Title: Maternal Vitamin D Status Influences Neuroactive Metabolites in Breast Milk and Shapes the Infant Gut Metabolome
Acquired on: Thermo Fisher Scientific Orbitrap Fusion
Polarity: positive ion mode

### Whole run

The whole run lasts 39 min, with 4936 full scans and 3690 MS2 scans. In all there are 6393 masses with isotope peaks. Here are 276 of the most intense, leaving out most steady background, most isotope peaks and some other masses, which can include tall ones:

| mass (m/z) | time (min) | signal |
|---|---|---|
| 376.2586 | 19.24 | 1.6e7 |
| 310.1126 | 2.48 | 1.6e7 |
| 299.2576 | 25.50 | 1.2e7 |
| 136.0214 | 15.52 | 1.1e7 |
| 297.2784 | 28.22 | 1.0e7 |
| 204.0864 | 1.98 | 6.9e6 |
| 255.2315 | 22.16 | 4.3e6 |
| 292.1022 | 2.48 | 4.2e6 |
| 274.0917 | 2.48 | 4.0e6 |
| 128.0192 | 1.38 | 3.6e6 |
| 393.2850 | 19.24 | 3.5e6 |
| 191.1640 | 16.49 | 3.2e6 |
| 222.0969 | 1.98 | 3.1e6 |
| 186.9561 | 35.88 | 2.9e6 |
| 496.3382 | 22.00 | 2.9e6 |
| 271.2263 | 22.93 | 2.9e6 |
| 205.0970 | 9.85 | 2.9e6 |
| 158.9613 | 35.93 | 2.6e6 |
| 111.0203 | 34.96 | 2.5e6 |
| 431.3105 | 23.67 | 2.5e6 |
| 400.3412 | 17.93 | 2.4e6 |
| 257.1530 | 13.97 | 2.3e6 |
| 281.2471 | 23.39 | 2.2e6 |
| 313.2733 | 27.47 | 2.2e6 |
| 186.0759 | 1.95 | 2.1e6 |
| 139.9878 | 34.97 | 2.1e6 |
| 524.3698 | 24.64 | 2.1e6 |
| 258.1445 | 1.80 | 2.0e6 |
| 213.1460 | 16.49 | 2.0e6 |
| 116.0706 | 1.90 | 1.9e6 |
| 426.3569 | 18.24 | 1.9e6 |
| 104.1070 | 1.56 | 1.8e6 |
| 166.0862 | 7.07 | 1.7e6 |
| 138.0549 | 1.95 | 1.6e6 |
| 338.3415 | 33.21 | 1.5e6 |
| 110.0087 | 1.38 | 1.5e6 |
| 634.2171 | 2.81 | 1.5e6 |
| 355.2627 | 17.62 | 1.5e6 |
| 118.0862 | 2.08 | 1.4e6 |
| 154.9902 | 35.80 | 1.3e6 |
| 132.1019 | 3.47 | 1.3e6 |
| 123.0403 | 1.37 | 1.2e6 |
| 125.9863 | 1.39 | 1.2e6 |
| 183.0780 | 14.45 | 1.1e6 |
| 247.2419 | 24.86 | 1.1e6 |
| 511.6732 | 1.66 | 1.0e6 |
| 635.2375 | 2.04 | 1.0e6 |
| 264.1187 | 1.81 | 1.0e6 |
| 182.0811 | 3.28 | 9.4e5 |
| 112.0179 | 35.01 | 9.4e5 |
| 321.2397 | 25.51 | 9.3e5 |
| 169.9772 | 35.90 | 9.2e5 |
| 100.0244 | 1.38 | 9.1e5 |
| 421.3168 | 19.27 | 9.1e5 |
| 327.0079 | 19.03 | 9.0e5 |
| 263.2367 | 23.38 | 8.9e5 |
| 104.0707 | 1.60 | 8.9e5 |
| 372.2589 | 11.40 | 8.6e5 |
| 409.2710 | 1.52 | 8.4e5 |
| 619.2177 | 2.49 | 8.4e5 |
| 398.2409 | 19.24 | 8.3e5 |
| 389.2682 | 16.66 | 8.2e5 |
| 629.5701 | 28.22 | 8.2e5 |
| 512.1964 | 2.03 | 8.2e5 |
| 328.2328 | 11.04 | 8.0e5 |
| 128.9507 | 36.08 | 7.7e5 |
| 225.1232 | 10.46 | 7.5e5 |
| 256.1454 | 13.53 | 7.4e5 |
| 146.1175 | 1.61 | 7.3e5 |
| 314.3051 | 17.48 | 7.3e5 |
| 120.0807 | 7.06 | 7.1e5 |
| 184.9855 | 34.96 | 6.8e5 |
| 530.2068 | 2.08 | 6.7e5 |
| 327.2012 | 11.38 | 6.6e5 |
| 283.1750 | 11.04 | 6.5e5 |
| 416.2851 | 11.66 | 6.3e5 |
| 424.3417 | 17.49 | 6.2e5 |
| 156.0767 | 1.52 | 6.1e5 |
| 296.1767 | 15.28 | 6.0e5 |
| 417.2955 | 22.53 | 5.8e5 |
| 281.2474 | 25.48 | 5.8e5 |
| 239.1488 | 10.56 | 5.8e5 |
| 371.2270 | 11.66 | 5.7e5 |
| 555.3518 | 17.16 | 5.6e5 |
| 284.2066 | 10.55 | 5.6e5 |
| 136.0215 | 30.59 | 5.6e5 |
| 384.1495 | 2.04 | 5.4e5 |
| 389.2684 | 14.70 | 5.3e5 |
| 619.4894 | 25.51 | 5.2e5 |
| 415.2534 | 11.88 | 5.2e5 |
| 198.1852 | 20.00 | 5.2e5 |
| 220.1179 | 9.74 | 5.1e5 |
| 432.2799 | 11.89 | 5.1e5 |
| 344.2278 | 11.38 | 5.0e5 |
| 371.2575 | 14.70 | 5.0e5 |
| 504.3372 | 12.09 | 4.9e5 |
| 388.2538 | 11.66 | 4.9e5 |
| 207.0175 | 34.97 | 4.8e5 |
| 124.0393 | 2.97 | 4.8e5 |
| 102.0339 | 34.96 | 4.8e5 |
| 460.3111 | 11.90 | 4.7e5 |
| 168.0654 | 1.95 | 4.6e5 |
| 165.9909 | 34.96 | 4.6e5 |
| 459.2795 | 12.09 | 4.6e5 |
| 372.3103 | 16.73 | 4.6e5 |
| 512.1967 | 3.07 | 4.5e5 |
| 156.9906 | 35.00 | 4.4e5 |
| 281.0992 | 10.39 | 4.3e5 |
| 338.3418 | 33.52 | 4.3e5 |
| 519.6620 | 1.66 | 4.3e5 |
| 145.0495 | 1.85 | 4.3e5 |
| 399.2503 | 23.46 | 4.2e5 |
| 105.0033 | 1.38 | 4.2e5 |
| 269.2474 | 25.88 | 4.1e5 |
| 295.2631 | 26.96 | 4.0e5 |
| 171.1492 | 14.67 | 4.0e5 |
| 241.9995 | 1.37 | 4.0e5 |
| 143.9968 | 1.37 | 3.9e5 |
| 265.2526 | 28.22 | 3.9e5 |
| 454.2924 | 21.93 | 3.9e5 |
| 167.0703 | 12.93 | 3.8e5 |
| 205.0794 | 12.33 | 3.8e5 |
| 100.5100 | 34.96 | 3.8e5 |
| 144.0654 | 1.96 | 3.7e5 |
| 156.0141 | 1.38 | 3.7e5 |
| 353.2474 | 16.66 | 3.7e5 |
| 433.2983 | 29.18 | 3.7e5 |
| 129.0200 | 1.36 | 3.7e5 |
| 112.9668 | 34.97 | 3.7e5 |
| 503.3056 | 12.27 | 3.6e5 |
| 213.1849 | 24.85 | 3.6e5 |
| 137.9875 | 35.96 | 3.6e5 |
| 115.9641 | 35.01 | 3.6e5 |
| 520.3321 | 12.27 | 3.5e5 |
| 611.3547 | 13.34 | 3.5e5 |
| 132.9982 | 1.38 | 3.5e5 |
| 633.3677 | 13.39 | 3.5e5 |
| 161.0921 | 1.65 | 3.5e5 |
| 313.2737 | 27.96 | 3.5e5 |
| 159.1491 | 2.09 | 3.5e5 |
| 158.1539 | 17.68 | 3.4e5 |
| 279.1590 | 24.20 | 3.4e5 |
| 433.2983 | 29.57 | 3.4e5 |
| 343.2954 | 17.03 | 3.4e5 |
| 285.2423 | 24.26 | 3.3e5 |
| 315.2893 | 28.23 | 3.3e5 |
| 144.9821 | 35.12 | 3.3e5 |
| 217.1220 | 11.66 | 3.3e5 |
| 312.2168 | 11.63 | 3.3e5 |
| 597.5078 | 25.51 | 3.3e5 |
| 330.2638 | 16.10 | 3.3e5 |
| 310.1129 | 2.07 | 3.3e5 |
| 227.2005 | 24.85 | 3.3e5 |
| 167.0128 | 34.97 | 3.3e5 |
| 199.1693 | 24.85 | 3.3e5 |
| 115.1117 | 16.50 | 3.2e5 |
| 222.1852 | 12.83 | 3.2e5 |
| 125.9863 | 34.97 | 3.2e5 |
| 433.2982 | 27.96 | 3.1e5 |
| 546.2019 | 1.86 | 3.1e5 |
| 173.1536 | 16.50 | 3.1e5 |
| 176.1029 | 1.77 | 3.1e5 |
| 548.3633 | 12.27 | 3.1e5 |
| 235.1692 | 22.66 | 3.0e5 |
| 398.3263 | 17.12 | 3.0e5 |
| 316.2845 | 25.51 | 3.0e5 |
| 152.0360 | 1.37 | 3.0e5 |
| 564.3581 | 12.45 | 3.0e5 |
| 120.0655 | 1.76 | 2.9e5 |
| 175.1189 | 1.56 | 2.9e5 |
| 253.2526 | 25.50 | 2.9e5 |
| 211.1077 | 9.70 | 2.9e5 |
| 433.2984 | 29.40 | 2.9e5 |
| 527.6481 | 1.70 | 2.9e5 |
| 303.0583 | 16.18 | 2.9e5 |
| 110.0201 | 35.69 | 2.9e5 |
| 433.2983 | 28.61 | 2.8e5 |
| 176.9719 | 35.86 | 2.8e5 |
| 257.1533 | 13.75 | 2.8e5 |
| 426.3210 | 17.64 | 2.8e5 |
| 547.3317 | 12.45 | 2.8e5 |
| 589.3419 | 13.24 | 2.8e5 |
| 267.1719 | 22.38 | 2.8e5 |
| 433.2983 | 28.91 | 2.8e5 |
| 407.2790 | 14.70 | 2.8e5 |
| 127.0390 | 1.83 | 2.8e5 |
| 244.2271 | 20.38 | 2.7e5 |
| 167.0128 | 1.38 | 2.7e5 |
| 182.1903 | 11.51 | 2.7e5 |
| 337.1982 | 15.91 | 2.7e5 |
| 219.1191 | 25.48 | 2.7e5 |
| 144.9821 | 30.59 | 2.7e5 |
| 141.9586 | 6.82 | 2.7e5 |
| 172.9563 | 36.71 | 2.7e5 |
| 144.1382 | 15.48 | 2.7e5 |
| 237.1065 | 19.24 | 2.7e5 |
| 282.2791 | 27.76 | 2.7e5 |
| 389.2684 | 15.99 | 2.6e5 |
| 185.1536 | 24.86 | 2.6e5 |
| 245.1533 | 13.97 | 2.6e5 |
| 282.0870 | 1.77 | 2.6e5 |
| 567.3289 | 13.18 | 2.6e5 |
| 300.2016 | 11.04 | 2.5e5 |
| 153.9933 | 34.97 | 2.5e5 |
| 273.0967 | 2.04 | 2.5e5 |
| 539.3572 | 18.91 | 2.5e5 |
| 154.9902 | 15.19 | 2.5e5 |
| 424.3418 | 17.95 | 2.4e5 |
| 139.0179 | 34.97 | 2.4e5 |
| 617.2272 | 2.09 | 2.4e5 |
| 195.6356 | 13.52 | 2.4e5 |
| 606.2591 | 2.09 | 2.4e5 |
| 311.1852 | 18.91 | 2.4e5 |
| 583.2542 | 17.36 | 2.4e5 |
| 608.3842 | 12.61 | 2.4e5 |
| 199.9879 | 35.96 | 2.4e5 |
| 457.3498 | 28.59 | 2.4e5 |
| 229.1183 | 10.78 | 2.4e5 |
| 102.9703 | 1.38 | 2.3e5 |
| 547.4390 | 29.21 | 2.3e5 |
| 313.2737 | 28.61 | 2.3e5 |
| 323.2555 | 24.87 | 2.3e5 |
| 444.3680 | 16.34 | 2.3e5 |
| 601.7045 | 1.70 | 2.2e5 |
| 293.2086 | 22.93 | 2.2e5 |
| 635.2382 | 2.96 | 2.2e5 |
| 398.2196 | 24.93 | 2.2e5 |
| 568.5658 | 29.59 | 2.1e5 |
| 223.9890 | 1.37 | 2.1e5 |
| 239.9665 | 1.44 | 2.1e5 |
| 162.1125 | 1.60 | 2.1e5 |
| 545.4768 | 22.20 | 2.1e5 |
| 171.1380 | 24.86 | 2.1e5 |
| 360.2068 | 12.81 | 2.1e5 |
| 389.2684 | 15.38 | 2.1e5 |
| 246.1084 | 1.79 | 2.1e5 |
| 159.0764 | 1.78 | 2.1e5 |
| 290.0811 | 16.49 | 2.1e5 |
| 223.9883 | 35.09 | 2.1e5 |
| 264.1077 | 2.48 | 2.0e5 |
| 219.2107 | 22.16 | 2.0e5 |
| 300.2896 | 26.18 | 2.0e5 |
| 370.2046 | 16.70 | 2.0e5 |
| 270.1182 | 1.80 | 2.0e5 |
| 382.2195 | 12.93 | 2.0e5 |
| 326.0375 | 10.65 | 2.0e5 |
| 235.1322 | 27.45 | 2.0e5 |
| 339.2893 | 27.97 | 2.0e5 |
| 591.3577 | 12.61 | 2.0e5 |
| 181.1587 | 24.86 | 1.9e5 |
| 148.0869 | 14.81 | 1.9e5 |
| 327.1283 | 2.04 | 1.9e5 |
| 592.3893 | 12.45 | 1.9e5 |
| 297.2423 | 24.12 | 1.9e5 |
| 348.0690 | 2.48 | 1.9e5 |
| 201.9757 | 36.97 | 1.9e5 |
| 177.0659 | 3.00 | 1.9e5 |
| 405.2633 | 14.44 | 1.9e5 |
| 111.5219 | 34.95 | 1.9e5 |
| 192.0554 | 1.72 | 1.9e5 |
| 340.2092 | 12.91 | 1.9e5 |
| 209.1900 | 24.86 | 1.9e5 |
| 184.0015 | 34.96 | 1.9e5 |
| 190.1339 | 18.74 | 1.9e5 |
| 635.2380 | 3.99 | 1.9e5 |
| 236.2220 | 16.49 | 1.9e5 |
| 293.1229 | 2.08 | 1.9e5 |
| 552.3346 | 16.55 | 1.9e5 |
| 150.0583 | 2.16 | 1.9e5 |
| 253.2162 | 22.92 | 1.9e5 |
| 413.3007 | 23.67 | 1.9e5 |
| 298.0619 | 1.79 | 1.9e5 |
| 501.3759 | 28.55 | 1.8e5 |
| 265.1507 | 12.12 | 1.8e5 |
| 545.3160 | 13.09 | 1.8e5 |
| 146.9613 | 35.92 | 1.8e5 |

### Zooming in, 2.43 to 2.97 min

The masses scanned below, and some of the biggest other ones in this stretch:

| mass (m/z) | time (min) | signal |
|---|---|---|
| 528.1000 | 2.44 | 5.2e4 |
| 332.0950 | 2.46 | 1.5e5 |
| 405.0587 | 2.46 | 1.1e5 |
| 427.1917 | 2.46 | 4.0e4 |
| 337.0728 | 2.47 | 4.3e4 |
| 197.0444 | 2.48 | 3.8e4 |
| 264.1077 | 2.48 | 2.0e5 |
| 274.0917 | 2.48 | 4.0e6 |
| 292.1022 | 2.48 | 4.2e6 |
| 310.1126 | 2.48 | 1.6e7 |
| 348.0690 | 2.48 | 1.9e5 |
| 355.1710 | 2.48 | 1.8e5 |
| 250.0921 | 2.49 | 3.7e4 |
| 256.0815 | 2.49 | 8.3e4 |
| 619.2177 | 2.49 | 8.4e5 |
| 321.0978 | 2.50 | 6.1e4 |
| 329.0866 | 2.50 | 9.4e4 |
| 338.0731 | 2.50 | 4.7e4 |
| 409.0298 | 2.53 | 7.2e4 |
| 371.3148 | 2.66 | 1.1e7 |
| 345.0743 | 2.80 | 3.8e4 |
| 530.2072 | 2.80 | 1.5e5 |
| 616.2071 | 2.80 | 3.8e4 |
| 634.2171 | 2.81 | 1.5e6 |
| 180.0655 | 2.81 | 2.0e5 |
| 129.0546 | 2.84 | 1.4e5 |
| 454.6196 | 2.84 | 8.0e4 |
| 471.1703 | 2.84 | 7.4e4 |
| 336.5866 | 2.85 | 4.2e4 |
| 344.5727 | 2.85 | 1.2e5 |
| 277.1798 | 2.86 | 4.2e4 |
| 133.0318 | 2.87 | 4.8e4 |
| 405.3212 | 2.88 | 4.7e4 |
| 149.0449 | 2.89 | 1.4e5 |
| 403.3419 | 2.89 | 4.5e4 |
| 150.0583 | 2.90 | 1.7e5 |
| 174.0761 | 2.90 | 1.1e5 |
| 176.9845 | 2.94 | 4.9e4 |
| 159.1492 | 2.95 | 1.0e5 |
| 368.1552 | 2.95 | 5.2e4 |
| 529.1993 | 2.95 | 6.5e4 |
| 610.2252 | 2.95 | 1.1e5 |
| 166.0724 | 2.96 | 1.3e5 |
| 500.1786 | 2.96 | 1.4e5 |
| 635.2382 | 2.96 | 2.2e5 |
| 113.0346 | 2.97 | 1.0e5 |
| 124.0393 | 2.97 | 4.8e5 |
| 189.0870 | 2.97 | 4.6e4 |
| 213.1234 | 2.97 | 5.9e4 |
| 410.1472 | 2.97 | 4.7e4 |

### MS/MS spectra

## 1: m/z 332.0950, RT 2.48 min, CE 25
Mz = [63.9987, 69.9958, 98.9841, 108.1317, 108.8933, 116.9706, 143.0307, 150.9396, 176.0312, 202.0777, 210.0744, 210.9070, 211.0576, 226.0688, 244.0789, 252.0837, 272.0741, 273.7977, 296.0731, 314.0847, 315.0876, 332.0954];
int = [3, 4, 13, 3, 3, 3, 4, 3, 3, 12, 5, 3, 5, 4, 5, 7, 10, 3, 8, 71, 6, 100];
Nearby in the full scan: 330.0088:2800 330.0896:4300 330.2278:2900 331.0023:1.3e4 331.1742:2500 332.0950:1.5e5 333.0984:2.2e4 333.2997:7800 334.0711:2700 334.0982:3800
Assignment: Tentative: N-acetylneuraminate (C11H19NO9, [M+Na]+), CC(O)=NC1C(O)CC(O)(C(=O)O)OC1C(O)C(O)CO, or a close isomer. Belongs to Organooxygen compounds.
Fragment ions: 332.0954 C11H19NNaO9+ precursor; 314.0847 C11H17NNaO8+ (loss of H2O); 272.0741 C9H15NNaO7+ (loss of C2H4O2); 252.0837 C10H15NNaO5+ (loss of CH4O4); 244.0789 C8H15NNaO6+ (loss of C3H4O3); 226.0688 C8H13NNaO5+ (loss of C3H6O4); 211.0576 C8H12NaO5+ (loss of C3H7NO4); 210.0744 C8H13NNaO4+ (loss of C3H6O5); 143.0307 C4H8NaO4+ (loss of C7H11NO5)

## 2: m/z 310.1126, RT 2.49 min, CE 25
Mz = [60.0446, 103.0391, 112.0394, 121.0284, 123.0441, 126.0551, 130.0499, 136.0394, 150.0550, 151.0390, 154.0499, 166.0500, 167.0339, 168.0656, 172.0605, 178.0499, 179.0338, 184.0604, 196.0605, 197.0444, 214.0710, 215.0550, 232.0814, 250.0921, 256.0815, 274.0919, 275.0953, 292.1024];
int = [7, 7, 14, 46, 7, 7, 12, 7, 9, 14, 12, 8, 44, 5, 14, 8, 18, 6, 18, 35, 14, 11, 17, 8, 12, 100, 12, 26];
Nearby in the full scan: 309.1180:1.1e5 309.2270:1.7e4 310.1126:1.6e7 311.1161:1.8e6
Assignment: Comes out with scan 1, and together they fit one molecule, C11H19NO9, as [M+Na]+ there and [M+H]+ here. So this ion is probably C11H20NO9+.
Fragment ions: 292.1024 C11H18NO8+ (loss of H2O); 274.0919 C11H16NO7+ (loss of 2 H2O); 256.0815 C11H14NO6+ (loss of 3 H2O); 250.0921 C9H16NO7+ (loss of C2H4O2); 232.0814 C9H14NO6+ (loss of C2H6O3); 215.0550 C9H11O6+; 214.0710 C9H12NO5+; 197.0444 C9H9O5+; 196.0605 C9H10NO4+; 184.0604 C8H10NO4+; 179.0338 C9H7O4+; 178.0499 C9H8NO3+; 172.0605 C7H10NO4+ (loss of C4H10O5); 168.0656 C8H10NO3+; 167.0339 C8H7O4+; 166.0500 C8H8NO3+; 154.0499 C7H8NO3+; 151.0390 C8H7O3+; 150.0550 C8H8NO2+; 136.0394 C7H6NO2+; 130.0499 C5H8NO3+ (loss of C6H12O6); 126.0551 C6H8NO2+ (loss of C5H12O7); 123.0441 C7H7O2+; 121.0284 C7H5O2+; 112.0394 C5H6NO2+ (loss of C6H14O7); 103.0391 C4H7O3+; 60.0446 C2H6NO+

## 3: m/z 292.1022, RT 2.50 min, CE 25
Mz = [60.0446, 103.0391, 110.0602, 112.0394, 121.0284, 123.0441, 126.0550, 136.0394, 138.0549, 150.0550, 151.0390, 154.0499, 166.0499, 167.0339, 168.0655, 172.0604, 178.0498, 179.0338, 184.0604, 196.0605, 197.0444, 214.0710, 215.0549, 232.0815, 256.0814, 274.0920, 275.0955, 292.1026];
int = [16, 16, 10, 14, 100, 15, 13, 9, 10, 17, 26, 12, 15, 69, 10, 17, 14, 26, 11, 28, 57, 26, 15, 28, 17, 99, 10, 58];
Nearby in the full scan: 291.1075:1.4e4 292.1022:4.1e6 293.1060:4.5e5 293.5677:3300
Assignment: Ion formula C11H18NO8+; adduct and structure open. (p = 1.00). Likely class: Organooxygen compounds.
Fragment ions: 292.1026 C11H18NO8+ precursor; 274.0920 C11H16NO7+ (loss of H2O); 256.0814 C11H14NO6+ (loss of 2 H2O); 232.0815 C9H14NO6+ (loss of C2H4O2); 215.0549 C9H11O6+ (loss of C2H7NO2); 214.0710 C9H12NO5+ (loss of C2H6O3); 197.0444 C9H9O5+; 196.0605 C9H10NO4+; 184.0604 C8H10NO4+ (loss of C3H8O4); 179.0338 C9H7O4+; 178.0498 C9H8NO3+; 172.0604 C7H10NO4+ (loss of C4H8O4); 168.0655 C8H10NO3+ (loss of C3H8O5); 167.0339 C8H7O4+; 166.0499 C8H8NO3+; 154.0499 C7H8NO3+ (loss of C4H10O5); 151.0390 C8H7O3+; 150.0550 C8H8NO2+; 138.0549 C7H8NO2+ (loss of C4H10O6); 136.0394 C7H6NO2+; 126.0550 C6H8NO2+ (loss of C5H10O6); 123.0441 C7H7O2+ (loss of C4H11NO6); 121.0284 C7H5O2+; 112.0394 C5H6NO2+ (loss of C6H12O6); 110.0602 C6H8NO+ (loss of C5H10O7); 103.0391 C4H7O3+ (loss of C7H11NO5); 60.0446 C2H6NO+

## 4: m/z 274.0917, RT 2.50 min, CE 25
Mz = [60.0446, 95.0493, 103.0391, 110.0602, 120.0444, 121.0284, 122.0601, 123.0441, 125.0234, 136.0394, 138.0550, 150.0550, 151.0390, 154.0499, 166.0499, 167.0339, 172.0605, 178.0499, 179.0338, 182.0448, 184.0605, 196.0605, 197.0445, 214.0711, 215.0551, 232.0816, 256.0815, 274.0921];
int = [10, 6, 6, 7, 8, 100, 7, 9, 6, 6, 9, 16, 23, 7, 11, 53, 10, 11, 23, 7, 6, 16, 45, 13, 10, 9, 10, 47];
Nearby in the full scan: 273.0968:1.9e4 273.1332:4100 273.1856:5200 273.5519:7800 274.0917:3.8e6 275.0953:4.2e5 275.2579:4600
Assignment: Elutes with scan 3, and the two masses fit one molecule, C11H17NO8, as [M+H]+ there and [M+H-H2O]+ here. The ion is then C11H16NO7+.
Fragment ions: 274.0921 C11H16NO7+ precursor; 256.0815 C11H14NO6+ (loss of H2O); 232.0816 C9H14NO6+ (loss of C2H2O); 215.0551 C9H11O6+ (loss of C2H5NO); 214.0711 C9H12NO5+ (loss of C2H4O2); 197.0445 C9H9O5+ (loss of C2H7NO2); 196.0605 C9H10NO4+ (loss of C2H6O3); 184.0605 C8H10NO4+ (loss of C3H6O3); 182.0448 C8H8NO4+ (loss of C3H8O3); 179.0338 C9H7O4+; 178.0499 C9H8NO3+; 172.0605 C7H10NO4+ (loss of C4H6O3); 167.0339 C8H7O4+ (loss of C3H9NO3); 166.0499 C8H8NO3+ (loss of C3H8O4); 154.0499 C7H8NO3+ (loss of C4H8O4); 151.0390 C8H7O3+ (loss of C3H9NO4); 150.0550 C8H8NO2+ (loss of C3H8O5); 138.0550 C7H8NO2+ (loss of C4H8O5); 136.0394 C7H6NO2+ (loss of C4H10O5); 125.0234 C6H5O3+ (loss of C5H11NO4); 123.0441 C7H7O2+ (loss of C4H9NO5); 122.0601 C7H8NO+ (loss of C4H8O6); 121.0284 C7H5O2+ (loss of C4H11NO5); 120.0444 C7H6NO+ (loss of C4H10O6); 110.0602 C6H8NO+ (loss of C5H8O6); 103.0391 C4H7O3+ (loss of C7H9NO4); 95.0493 C6H7O+ (loss of C5H9NO6); 60.0446 C2H6NO+

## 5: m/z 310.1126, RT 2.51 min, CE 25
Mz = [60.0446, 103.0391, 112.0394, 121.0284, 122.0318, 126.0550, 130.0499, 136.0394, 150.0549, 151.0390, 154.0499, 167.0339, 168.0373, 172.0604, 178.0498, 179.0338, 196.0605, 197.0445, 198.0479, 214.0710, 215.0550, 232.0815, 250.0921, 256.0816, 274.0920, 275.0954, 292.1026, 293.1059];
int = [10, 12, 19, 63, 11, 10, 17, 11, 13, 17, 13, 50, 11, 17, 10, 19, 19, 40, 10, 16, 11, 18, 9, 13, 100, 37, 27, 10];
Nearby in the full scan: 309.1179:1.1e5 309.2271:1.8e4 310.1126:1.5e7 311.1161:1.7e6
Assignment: Appears at about the same time as scan 1, and the two masses fit one molecule, C11H19NO9, as [M+Na]+ there and [M+H]+ here. The ion is then C11H20NO9+.
Fragment ions: 292.1026 C11H18NO8+ (loss of H2O); 274.0920 C11H16NO7+ (loss of 2 H2O); 256.0816 C11H14NO6+ (loss of 3 H2O); 250.0921 C9H16NO7+ (loss of C2H4O2); 232.0815 C9H14NO6+ (loss of C2H6O3); 215.0550 C9H11O6+; 214.0710 C9H12NO5+; 197.0445 C9H9O5+; 196.0605 C9H10NO4+; 179.0338 C9H7O4+; 178.0498 C9H8NO3+; 172.0604 C7H10NO4+ (loss of C4H10O5); 167.0339 C8H7O4+; 154.0499 C7H8NO3+; 151.0390 C8H7O3+; 150.0549 C8H8NO2+; 136.0394 C7H6NO2+; 130.0499 C5H8NO3+ (loss of C6H12O6); 126.0550 C6H8NO2+ (loss of C5H12O7); 121.0284 C7H5O2+; 112.0394 C5H6NO2+ (loss of C6H14O7); 103.0391 C4H7O3+; 60.0446 C2H6NO+

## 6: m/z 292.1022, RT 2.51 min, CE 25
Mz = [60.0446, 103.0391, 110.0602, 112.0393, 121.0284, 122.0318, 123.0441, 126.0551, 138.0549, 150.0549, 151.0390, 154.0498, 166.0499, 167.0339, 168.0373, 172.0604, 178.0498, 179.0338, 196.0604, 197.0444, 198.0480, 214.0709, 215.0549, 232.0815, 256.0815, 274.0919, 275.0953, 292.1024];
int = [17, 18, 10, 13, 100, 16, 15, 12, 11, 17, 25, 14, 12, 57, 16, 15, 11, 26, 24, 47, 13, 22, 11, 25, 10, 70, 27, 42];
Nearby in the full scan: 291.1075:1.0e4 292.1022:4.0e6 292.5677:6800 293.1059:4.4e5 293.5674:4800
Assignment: Ion formula C11H18NO8+; adduct and structure open. (p = 1.00). Likely class: Organooxygen compounds.
Fragment ions: 292.1024 C11H18NO8+ precursor; 274.0919 C11H16NO7+ (loss of H2O); 256.0815 C11H14NO6+ (loss of 2 H2O); 232.0815 C9H14NO6+ (loss of C2H4O2); 215.0549 C9H11O6+ (loss of C2H7NO2); 214.0709 C9H12NO5+ (loss of C2H6O3); 197.0444 C9H9O5+; 196.0604 C9H10NO4+; 179.0338 C9H7O4+; 178.0498 C9H8NO3+; 172.0604 C7H10NO4+ (loss of C4H8O4); 167.0339 C8H7O4+; 166.0499 C8H8NO3+; 154.0498 C7H8NO3+ (loss of C4H10O5); 151.0390 C8H7O3+; 150.0549 C8H8NO2+; 138.0549 C7H8NO2+ (loss of C4H10O6); 126.0551 C6H8NO2+ (loss of C5H10O6); 123.0441 C7H7O2+ (loss of C4H11NO6); 121.0284 C7H5O2+; 112.0393 C5H6NO2+ (loss of C6H12O6); 110.0602 C6H8NO+ (loss of C5H10O7); 103.0391 C4H7O3+ (loss of C7H11NO5); 60.0446 C2H6NO+

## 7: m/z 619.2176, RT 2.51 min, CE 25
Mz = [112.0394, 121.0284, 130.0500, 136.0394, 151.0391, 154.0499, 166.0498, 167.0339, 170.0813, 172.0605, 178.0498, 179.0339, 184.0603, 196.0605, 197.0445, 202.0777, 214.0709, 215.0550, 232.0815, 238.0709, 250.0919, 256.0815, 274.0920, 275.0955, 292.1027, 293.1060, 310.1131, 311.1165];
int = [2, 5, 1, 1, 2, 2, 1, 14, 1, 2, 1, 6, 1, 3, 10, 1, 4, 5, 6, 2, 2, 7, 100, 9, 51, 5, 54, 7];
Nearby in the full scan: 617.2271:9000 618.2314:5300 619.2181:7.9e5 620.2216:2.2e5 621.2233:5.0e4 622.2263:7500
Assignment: Comes out with scan 1, and together they fit one molecule, C11H19NO9, as [M+Na]+ there and [2M+H]+ here. So this ion is probably C22H39N2O18+.
Fragment ions: 310.1131 C11H20NO9+; 292.1027 C11H18NO8+; 274.0920 C11H16NO7+; 256.0815 C11H14NO6+; 232.0815 C9H14NO6+; 215.0550 C9H11O6+; 197.0445 C9H9O5+; 179.0339 C9H7O4+; 167.0339 C8H7O4+; 121.0284 C7H5O2+

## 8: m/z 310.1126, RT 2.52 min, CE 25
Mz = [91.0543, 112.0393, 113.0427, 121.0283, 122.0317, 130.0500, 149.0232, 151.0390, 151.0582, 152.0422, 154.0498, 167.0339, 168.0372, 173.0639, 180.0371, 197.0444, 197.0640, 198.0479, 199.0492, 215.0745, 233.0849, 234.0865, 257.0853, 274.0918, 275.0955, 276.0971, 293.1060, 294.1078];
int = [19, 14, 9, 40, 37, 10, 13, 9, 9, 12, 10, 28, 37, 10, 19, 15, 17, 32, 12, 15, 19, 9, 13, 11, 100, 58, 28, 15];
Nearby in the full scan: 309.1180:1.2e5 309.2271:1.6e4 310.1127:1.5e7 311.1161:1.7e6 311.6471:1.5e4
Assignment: Appears at about the same time as scan 1, and together they fit one molecule, C11H19NO9, as [M+Na]+ there and [M+H]+ here. So this ion is probably C11H20NO9+.

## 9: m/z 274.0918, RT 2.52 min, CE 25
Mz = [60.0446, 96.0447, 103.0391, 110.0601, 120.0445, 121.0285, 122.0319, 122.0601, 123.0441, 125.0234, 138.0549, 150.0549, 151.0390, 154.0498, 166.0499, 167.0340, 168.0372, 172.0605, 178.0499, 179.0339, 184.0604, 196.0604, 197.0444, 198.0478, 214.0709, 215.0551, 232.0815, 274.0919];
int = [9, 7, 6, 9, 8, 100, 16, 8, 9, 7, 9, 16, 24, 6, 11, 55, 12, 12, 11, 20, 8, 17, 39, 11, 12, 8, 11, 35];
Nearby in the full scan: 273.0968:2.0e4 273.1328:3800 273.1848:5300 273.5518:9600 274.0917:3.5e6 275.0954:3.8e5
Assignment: Comes out with scan 3, and together they fit one molecule, C11H17NO8, as [M+H]+ there and [M+H-H2O]+ here. That would make the ion C11H16NO7+.
Fragment ions: 274.0919 C11H16NO7+ precursor; 232.0815 C9H14NO6+ (loss of C2H2O); 215.0551 C9H11O6+ (loss of C2H5NO); 214.0709 C9H12NO5+ (loss of C2H4O2); 197.0444 C9H9O5+ (loss of C2H7NO2); 196.0604 C9H10NO4+ (loss of C2H6O3); 184.0604 C8H10NO4+ (loss of C3H6O3); 179.0339 C9H7O4+; 178.0499 C9H8NO3+; 172.0605 C7H10NO4+ (loss of C4H6O3); 167.0340 C8H7O4+ (loss of C3H9NO3); 166.0499 C8H8NO3+ (loss of C3H8O4); 154.0498 C7H8NO3+ (loss of C4H8O4); 151.0390 C8H7O3+ (loss of C3H9NO4); 150.0549 C8H8NO2+ (loss of C3H8O5); 138.0549 C7H8NO2+ (loss of C4H8O5); 125.0234 C6H5O3+ (loss of C5H11NO4); 123.0441 C7H7O2+ (loss of C4H9NO5); 122.0601 C7H8NO+ (loss of C4H8O6); 121.0285 C7H5O2+ (loss of C4H11NO5); 120.0445 C7H6NO+ (loss of C4H10O6); 110.0601 C6H8NO+ (loss of C5H8O6); 103.0391 C4H7O3+ (loss of C7H9NO4); 96.0447 C5H6NO+ (loss of C6H10O6); 60.0446 C2H6NO+

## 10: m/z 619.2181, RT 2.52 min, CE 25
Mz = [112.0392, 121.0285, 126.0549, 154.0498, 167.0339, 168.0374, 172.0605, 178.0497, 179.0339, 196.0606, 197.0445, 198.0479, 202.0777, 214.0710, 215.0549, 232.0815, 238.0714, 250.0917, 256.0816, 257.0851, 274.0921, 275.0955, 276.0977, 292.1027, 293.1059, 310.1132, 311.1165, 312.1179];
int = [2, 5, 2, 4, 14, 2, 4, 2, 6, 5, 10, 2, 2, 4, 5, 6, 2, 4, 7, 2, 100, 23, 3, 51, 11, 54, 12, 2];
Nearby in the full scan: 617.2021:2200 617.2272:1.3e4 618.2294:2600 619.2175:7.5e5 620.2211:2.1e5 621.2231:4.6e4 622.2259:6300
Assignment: Elutes with scan 1, and together they fit one molecule, C11H19NO9, as [M+Na]+ there and [2M+H]+ here. That would make the ion C22H39N2O18+.
Fragment ions: 310.1132 C11H20NO9+; 292.1027 C11H18NO8+; 274.0921 C11H16NO7+; 256.0816 C11H14NO6+; 232.0815 C9H14NO6+; 215.0549 C9H11O6+; 214.0710 C9H12NO5+; 197.0445 C9H9O5+; 196.0606 C9H10NO4+; 179.0339 C9H7O4+; 167.0339 C8H7O4+; 121.0285 C7H5O2+

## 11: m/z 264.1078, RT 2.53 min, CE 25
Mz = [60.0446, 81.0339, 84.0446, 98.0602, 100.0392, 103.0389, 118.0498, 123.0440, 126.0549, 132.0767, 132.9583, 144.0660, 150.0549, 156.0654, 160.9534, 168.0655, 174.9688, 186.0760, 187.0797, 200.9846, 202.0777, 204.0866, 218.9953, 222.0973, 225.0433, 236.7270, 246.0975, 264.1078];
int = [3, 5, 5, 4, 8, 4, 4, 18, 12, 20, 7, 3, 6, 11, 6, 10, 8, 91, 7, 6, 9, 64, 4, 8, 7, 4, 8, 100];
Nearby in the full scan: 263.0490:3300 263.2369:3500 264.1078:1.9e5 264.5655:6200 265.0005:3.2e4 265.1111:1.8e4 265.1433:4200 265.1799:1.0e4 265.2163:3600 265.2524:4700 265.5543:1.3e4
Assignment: Likely formula C10H17NO7 ([M+H]+, ion C10H18NO7+). (p = 0.78).
Fragment ions: 264.1078 C10H18NO7+ precursor; 246.0975 C10H16NO6+ (loss of H2O); 222.0973 C8H16NO6+ (loss of C2H2O); 204.0866 C8H14NO5+ (loss of C2H4O2); 186.0760 C8H12NO4+ (loss of C2H6O3); 168.0655 C8H10NO3+; 156.0654 C7H10NO3+ (loss of C3H8O4); 150.0549 C8H8NO2+; 126.0549 C6H8NO2+ (loss of C4H10O5); 123.0440 C7H7O2+; 118.0498 C4H8NO3+ (loss of C6H10O4); 103.0389 C4H7O3+ (loss of C6H11NO4); 100.0392 C4H6NO2+ (loss of C6H12O5); 98.0602 C5H8NO+ (loss of C5H10O6); 84.0446 C4H6NO+ (loss of C6H12O6); 81.0339 C5H5O+ (loss of C5H13NO6)

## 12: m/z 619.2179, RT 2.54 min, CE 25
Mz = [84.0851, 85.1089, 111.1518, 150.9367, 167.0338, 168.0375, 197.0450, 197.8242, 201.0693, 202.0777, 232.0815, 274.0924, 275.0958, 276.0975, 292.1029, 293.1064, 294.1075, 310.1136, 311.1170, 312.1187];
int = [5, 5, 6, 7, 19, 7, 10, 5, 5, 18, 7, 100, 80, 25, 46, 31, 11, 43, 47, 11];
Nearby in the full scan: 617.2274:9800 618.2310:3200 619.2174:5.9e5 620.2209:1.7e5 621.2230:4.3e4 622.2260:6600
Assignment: Comes out with scan 1, and the two masses fit one molecule, C11H19NO9, as [M+Na]+ there and [2M+H]+ here. So this ion is probably C22H39N2O18+.
Fragment ions: 311.1170 C21H15N2O+; 310.1136 C11H20NO9+; 293.1064 C21H13N2+; 292.1029 C11H18NO8+; 274.0924 C11H16NO7+; 232.0815 C9H14NO6+; 201.0693 C16H9+; 197.0450 C9H9O5+; 167.0338 C8H7O4+

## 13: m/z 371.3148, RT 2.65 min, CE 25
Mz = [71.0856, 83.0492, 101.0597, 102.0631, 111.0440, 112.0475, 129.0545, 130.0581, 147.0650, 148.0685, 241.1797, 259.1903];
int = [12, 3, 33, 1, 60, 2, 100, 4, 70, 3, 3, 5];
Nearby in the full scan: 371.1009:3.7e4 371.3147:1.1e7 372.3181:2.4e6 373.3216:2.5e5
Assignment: Level 2: Di(2-ethylhexyl) adipate | C22H42O4 | [M+H]+ | CCCCC(CC)COC(=O)CCCCC(=O)OCC(CC)CCCC. Belongs to Fatty Acyls.
Fragment ions: 259.1903 C14H27O4+ (loss of C8H16); 241.1797 C14H25O3+ (loss of C8H18O); 147.0650 C6H11O4+; 129.0545 C6H9O3+; 111.0440 C6H7O2+; 101.0597 C5H9O2+; 83.0492 C5H7O+; 71.0856 C5H11+

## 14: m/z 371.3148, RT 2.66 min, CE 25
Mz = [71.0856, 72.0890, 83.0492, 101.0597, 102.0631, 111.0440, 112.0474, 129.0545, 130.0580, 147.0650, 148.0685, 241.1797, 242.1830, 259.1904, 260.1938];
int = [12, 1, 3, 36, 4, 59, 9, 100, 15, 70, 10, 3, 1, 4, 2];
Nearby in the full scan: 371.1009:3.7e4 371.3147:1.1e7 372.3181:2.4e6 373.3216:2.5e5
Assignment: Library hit: Di(2-ethylhexyl) adipate; C22H42O4; [M+H]+; CCCCC(CC)COC(=O)CCCCC(=O)OCC(CC)CCCC. (Fatty Acyls).
Fragment ions: 259.1904 C14H27O4+ (loss of C8H16); 241.1797 C14H25O3+ (loss of C8H18O); 147.0650 C6H11O4+; 129.0545 C6H9O3+; 111.0440 C6H7O2+; 101.0597 C5H9O2+; 83.0492 C5H7O+; 71.0856 C5H11+

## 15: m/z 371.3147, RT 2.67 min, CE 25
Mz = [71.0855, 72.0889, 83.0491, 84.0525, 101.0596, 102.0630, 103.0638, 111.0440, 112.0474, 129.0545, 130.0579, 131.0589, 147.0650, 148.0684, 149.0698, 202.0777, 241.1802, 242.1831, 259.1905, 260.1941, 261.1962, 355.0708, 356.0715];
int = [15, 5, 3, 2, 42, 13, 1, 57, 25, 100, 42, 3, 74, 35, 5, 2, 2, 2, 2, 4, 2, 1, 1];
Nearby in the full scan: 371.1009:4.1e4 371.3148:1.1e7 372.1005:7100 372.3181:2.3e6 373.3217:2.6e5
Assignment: Formula C22H42O4, ion [M+H]+. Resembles Di(2-ethylhexyl) adipate (CCCCC(CC)COC(=O)CCCCC(=O)OCC(CC)CCCC) but not peak for peak; possibly an isomer. (Fatty Acyls).
Fragment ions: 259.1905 C14H27O4+ (loss of C8H16); 241.1802 C14H25O3+ (loss of C8H18O); 147.0650 C6H11O4+; 129.0545 C6H9O3+; 111.0440 C6H7O2+; 101.0596 C5H9O2+; 83.0491 C5H7O+; 71.0855 C5H11+

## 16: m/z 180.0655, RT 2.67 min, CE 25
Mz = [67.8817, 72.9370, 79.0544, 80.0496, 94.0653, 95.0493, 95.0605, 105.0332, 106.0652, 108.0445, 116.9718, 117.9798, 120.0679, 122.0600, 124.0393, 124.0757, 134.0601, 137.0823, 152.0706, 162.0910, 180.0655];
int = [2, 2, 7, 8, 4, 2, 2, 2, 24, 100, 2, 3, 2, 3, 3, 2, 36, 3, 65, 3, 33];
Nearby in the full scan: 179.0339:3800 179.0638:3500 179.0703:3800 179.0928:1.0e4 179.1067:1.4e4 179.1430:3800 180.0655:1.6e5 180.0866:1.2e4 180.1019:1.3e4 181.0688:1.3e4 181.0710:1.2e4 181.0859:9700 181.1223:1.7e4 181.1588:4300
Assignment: Ion formula C9H10NO3+; adduct and structure open. (p = 1.00).
Fragment ions: 180.0655 C9H10NO3+ precursor; 152.0706 C8H10NO2+ (loss of CO); 134.0601 C8H8NO+ (loss of CH2O2); 108.0445 C6H6NO+ (loss of C3H4O2); 106.0652 C7H8N+ (loss of C2H2O3); 94.0653 C6H8N+ (loss of C3H2O3); 80.0496 C5H6N+ (loss of C4H4O3); 79.0544 C6H7+ (loss of C3H3NO3)
Candidates, with the chance of each: 0.13 2-[2-formyl-5-(hydroxymethyl)pyrrol-1-yl]propanoic acid, CC(C(=O)O)n1c(C=O)ccc1CO as [M+H-H2O]+ (in silico); 0.11 CC1C(=O)OCc2ccc(C=O)n21 as [M+H]+; 0.76 not listed

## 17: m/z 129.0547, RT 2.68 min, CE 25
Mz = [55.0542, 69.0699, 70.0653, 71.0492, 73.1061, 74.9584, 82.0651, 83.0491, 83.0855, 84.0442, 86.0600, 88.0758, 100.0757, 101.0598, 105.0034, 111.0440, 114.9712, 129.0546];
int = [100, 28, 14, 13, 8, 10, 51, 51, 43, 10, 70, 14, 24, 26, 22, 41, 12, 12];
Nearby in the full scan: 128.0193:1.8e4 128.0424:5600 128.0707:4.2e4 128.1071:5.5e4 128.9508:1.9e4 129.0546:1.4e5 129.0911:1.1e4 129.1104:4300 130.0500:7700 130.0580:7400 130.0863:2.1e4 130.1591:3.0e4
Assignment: Mass differences fit H2O to 111.0440, CO to 101.0598, CH2O2 to 83.0491, C2H2O3 to 55.0542. By mass alone: 111.0440 C6H7O2+, 101.0598 C5H9O2+, 84.0442 C4H6NO+, 83.0491 C5H7O+, 71.0492 C4H7O+, 69.0699 C5H9+, 55.0542 C4H7+. No formula scored well. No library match.

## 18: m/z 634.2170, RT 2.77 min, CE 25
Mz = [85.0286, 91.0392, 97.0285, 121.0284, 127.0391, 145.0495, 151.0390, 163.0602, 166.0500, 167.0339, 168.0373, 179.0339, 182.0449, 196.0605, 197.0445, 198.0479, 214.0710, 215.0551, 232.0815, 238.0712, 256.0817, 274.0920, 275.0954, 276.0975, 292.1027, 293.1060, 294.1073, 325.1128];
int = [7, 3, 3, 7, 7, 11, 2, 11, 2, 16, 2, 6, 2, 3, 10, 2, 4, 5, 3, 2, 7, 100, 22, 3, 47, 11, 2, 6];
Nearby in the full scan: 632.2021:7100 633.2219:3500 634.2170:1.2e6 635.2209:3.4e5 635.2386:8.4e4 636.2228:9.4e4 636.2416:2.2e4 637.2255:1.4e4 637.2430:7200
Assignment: [M+H]+ of C23H39NO19: Glycan 3'-Sialyllactose, CC(=O)NC1C(O)CC(OC2C(O)C(CO)OC(OC3C(CO)OC(O)C(O)C3O)C2O)(C(=O)O)OC1C(O)C(O)CO, or an isomer much like it. (p = 1.00).
Fragment ions: 325.1128 C12H21O10+; 292.1027 C11H18NO8+; 274.0920 C11H16NO7+; 256.0817 C11H14NO6+; 215.0551 C9H11O6+; 197.0445 C9H9O5+; 179.0339 C9H7O4+; 167.0339 C8H7O4+; 163.0602 C6H11O5+; 145.0495 C6H9O4+; 127.0391 C6H7O3+; 121.0284 C7H5O2+; 85.0286 C4H5O2+
Candidates for C23H39NO19 [M+H]+, with the chance of each: 0.15 Glycan 3'-Sialyllactose, CC(=O)NC1C(O)CC(OC2C(O)C(CO)OC(OC3C(CO)OC(O)C(O)C3O)C2O)(C(=O)O)OC1C(O)C(O)CO; 0.07 3'-Sialyllactose, CC(=O)NC1C(O)CC(OC2C(O)C(CO)OC(OC(C(O)CO)C(O)C(O)C=O)C2O)(C(=O)O)OC1C(O)C(O)CO; 0.06 Glycan 6'-Sialyllactose, CC(=O)NC1C(O)CC(OCC2OC(OC3C(CO)OC(O)C(O)C3O)C(O)C(O)C2O)(C(=O)O)OC1C(O)C(O)CO; 0.03 CC(=O)NC1C(O)CC(OC2C(O)C(CO)OC(OC3C(O)C(O)OC(CO)C3O)C2O)(C(=O)O)OC1C(O)C(O)CO; 0.03 CC(=O)NC1C(O)CC(OCC2OC(OC(C(O)CO)C(O)C(O)C=O)C(O)C(O)C2O)(C(=O)O)OC1C(O)C(O)CO; 0.66 not listed

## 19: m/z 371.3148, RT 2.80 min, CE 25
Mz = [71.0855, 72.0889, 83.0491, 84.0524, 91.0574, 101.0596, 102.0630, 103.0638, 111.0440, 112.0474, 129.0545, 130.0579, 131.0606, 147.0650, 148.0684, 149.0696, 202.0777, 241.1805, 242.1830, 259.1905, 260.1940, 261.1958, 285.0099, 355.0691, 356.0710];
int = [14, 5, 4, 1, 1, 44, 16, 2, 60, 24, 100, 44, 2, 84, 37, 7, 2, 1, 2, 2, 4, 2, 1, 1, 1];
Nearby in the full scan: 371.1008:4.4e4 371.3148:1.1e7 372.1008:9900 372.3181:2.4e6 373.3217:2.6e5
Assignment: Tentatively Di(2-ethylhexyl) adipate, CCCCC(CC)COC(=O)CCCCC(=O)OCC(CC)CCCC (C22H42O4, [M+H]+). (p = 0.69). Likely class: Fatty Acyls.
Fragment ions: 147.0650 C6H11O4+; 129.0545 C6H9O3+; 111.0440 C6H7O2+; 101.0596 C5H9O2+; 83.0491 C5H7O+; 71.0855 C5H11+
Candidates for C22H42O4 [M+H]+, with the chance of each: 0.69 Di(2-ethylhexyl) adipate, CCCCC(CC)COC(=O)CCCCC(=O)OCC(CC)CCCC; 0.31 not listed

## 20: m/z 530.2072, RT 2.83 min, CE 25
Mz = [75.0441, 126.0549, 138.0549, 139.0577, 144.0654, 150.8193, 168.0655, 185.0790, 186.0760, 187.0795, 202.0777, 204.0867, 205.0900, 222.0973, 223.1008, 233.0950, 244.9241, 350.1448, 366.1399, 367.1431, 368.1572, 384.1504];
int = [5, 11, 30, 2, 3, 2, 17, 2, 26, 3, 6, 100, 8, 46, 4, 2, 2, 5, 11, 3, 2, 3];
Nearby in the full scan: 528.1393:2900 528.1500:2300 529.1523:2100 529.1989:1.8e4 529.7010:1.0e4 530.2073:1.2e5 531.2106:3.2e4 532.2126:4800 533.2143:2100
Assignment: Likely formula C20H35NO15 ([M+H]+, ion C20H36NO15+). (p = 0.97). Likely class: Organooxygen compounds.
Fragment ions: 366.1399 C14H24NO10+ (loss of C6H12O5); 350.1448 C14H24NO9+ (loss of C6H12O6); 222.0973 C8H16NO6+; 204.0867 C8H14NO5+; 186.0760 C8H12NO4+; 168.0655 C8H10NO3+; 138.0549 C7H8NO2+; 126.0549 C6H8NO2+; 75.0441 C3H7O2+
Candidates for C20H35NO15 [M+H]+, with the chance of each: 0.10 Glycan Le-X Trisaccharide, CC(=O)NC1C(O)OC(CO)C(OC2OC(CO)C(O)C(O)C2O)C1OC1OC(C)C(O)C(O)C1O; 0.07 globo-H, CC(=O)NC1C(O)OC(CO)C(O)C1OC1OC(CO)C(O)C(O)C1OC1OC(C)C(O)C(O)C1O; 0.05 Lewis X Trisaccharide, CC(=O)NC(C=O)C(OC1OC(C)C(O)C(O)C1O)C(OC1OC(CO)C(O)C(O)C1O)C(O)CO; 0.04 Glycan Le-A Trisaccharide, CC(=O)NC1C(O)OC(CO)C(OC2OC(C)C(O)C(O)C2O)C1OC1OC(CO)C(O)C(O)C1O; 0.03 CC(=O)NC(C=O)C(OC1OC(CO)C(O)C(O)C1O)C(OC1OC(C)C(O)C(O)C1O)C(O)CO; 0.71 not listed

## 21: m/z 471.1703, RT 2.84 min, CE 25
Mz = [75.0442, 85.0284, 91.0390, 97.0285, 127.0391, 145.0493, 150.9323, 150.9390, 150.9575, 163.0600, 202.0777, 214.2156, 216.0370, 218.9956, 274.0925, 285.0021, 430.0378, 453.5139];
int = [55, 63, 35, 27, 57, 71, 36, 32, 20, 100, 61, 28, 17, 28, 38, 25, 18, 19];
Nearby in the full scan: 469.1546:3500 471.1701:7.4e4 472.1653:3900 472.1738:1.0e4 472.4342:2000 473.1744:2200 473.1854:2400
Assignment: Best ion formula, uncertain: C18H31O14+. (p = 0.81).
Fragment ions: 163.0600 C6H11O5+; 145.0493 C6H9O4+; 127.0391 C6H7O3+; 97.0285 C5H5O2+; 91.0390 C3H7O3+; 85.0284 C4H5O2+; 75.0442 C3H7O2+

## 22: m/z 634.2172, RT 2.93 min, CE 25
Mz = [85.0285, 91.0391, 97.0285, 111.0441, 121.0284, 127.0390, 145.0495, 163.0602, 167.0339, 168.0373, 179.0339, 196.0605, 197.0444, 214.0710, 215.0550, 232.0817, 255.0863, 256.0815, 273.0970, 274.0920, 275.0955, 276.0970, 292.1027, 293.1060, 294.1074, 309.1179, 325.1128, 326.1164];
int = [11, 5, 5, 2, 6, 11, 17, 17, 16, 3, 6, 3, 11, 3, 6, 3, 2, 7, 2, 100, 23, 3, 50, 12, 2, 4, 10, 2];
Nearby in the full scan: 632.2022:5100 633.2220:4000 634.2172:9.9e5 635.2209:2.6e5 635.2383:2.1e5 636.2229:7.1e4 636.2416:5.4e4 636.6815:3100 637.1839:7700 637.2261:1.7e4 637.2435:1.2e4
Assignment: [M+H]+ of C23H39NO19: Glycan 3'-Sialyllactose, CC(=O)NC1C(O)CC(OC2C(O)C(CO)OC(OC3C(CO)OC(O)C(O)C3O)C2O)(C(=O)O)OC1C(O)C(O)CO, or an isomer much like it. (p = 1.00).
Fragment ions: 325.1128 C12H21O10+; 309.1179 C12H21O9+; 292.1027 C11H18NO8+; 274.0920 C11H16NO7+; 256.0815 C11H14NO6+; 215.0550 C9H11O6+; 197.0444 C9H9O5+; 179.0339 C9H7O4+; 167.0339 C8H7O4+; 163.0602 C6H11O5+; 145.0495 C6H9O4+; 127.0390 C6H7O3+; 121.0284 C7H5O2+; 97.0285 C5H5O2+; 91.0391 C3H7O3+; 85.0285 C4H5O2+
Candidates for C23H39NO19 [M+H]+, with the chance of each: 0.15 Glycan 3'-Sialyllactose, CC(=O)NC1C(O)CC(OC2C(O)C(CO)OC(OC3C(CO)OC(O)C(O)C3O)C2O)(C(=O)O)OC1C(O)C(O)CO; 0.07 3'-Sialyllactose, CC(=O)NC1C(O)CC(OC2C(O)C(CO)OC(OC(C(O)CO)C(O)C(O)C=O)C2O)(C(=O)O)OC1C(O)C(O)CO; 0.06 Glycan 6'-Sialyllactose, CC(=O)NC1C(O)CC(OCC2OC(OC3C(CO)OC(O)C(O)C3O)C(O)C(O)C2O)(C(=O)O)OC1C(O)C(O)CO; 0.03 CC(=O)NC1C(O)CC(OC2C(O)C(CO)OC(OC3C(O)C(O)OC(CO)C3O)C2O)(C(=O)O)OC1C(O)C(O)CO; 0.03 CC(=O)NC1C(O)CC(OCC2OC(OC(C(O)CO)C(O)C(O)C=O)C(O)C(O)C2O)(C(=O)O)OC1C(O)C(O)CO; 0.66 not listed

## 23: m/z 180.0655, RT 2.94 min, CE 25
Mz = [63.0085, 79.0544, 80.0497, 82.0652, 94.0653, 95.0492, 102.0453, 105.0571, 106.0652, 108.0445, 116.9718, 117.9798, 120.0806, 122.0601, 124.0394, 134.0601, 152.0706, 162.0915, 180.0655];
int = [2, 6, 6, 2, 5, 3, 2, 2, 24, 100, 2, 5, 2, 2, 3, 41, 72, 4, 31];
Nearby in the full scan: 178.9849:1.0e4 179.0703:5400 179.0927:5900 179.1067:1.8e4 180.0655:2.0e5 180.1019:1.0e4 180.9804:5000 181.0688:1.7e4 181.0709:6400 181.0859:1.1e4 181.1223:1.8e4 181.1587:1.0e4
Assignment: Ion formula C9H10NO3+; adduct and structure open. (p = 1.00).
Fragment ions: 180.0655 C9H10NO3+ precursor; 152.0706 C8H10NO2+ (loss of CO); 134.0601 C8H8NO+ (loss of CH2O2); 108.0445 C6H6NO+ (loss of C3H4O2); 106.0652 C7H8N+ (loss of C2H2O3); 94.0653 C6H8N+ (loss of C3H2O3); 80.0497 C5H6N+ (loss of C4H4O3); 79.0544 C6H7+ (loss of C3H3NO3)
Candidates, with the chance of each: 0.17 2-[2-formyl-5-(hydroxymethyl)pyrrol-1-yl]propanoic acid, CC(C(=O)O)n1c(C=O)ccc1CO as [M+H-H2O]+ (in silico); 0.04 CC1C(=O)OCc2ccc(C=O)n21 as [M+H]+; 0.79 not listed

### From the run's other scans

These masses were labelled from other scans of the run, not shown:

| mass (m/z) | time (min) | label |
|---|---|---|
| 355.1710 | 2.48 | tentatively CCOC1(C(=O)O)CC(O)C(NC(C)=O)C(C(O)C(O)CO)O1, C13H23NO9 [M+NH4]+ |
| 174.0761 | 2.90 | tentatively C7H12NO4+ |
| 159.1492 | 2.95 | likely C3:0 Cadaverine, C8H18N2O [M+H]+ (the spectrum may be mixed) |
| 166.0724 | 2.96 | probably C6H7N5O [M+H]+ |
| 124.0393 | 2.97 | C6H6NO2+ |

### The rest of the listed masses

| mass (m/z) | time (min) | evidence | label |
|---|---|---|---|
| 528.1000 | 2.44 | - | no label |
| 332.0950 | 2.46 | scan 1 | tentatively N-acetylneuraminate or an isomer, C11H19NO9 [M+Na]+ |
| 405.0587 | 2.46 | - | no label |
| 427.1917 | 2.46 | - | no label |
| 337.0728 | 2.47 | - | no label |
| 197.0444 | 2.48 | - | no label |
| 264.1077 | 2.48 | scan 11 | probably C10H17NO7 [M+H]+ |
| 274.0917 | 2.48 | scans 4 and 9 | C11H16NO7+ |
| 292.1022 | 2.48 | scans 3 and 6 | C11H18NO8+ |
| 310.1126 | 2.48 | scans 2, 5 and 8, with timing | probably [M+H]+ of the molecule that gives 332.0950 (tentatively N-acetylneuraminate or an isomer) |
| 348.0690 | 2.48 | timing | probably [M+K]+ of the molecule that gives 332.0950 (tentatively N-acetylneuraminate or an isomer) |
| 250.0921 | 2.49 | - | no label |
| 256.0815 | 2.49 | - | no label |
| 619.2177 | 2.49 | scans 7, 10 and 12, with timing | probably [2M+H]+ of the molecule that gives 332.0950 (tentatively N-acetylneuraminate or an isomer) |
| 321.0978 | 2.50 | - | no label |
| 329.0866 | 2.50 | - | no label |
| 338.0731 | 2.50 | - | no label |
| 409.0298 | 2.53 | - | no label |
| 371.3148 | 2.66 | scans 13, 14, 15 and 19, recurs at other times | putatively Di(2-ethylhexyl) adipate, C22H42O4 [M+H]+, usually a lab contaminant (perhaps background, or a peak's tail) |
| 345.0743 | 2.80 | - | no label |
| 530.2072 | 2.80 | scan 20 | probably C20H35NO15 [M+H]+ |
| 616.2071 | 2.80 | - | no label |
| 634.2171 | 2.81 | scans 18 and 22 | Glycan 3'-Sialyllactose or an isomer, C23H39NO19 [M+H]+ |
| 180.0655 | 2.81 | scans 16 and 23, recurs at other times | C9H10NO3+ (perhaps background, or a peak's tail) |
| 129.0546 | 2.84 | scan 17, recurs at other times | no label (perhaps background, or a peak's tail) |
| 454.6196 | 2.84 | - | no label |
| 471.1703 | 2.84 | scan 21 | tentatively C18H31O14+ |
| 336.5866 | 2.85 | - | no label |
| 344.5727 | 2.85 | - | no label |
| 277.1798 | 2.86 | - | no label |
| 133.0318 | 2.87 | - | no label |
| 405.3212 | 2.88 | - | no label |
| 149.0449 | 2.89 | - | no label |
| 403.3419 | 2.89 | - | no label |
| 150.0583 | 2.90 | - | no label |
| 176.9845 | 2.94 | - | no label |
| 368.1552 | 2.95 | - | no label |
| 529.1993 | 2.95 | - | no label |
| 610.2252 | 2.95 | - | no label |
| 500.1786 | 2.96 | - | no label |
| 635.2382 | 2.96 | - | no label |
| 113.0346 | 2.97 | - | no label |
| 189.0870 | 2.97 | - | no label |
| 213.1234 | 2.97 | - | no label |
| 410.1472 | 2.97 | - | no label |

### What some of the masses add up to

- At 2.46 min, 4 masses probably come from one molecule, tentatively N-acetylneuraminate or an isomer (C11H19NO9): 332.0950 [M+Na]+, 310.1126 [M+H]+, 348.0690 [M+K]+ and 619.2177 [2M+H]+.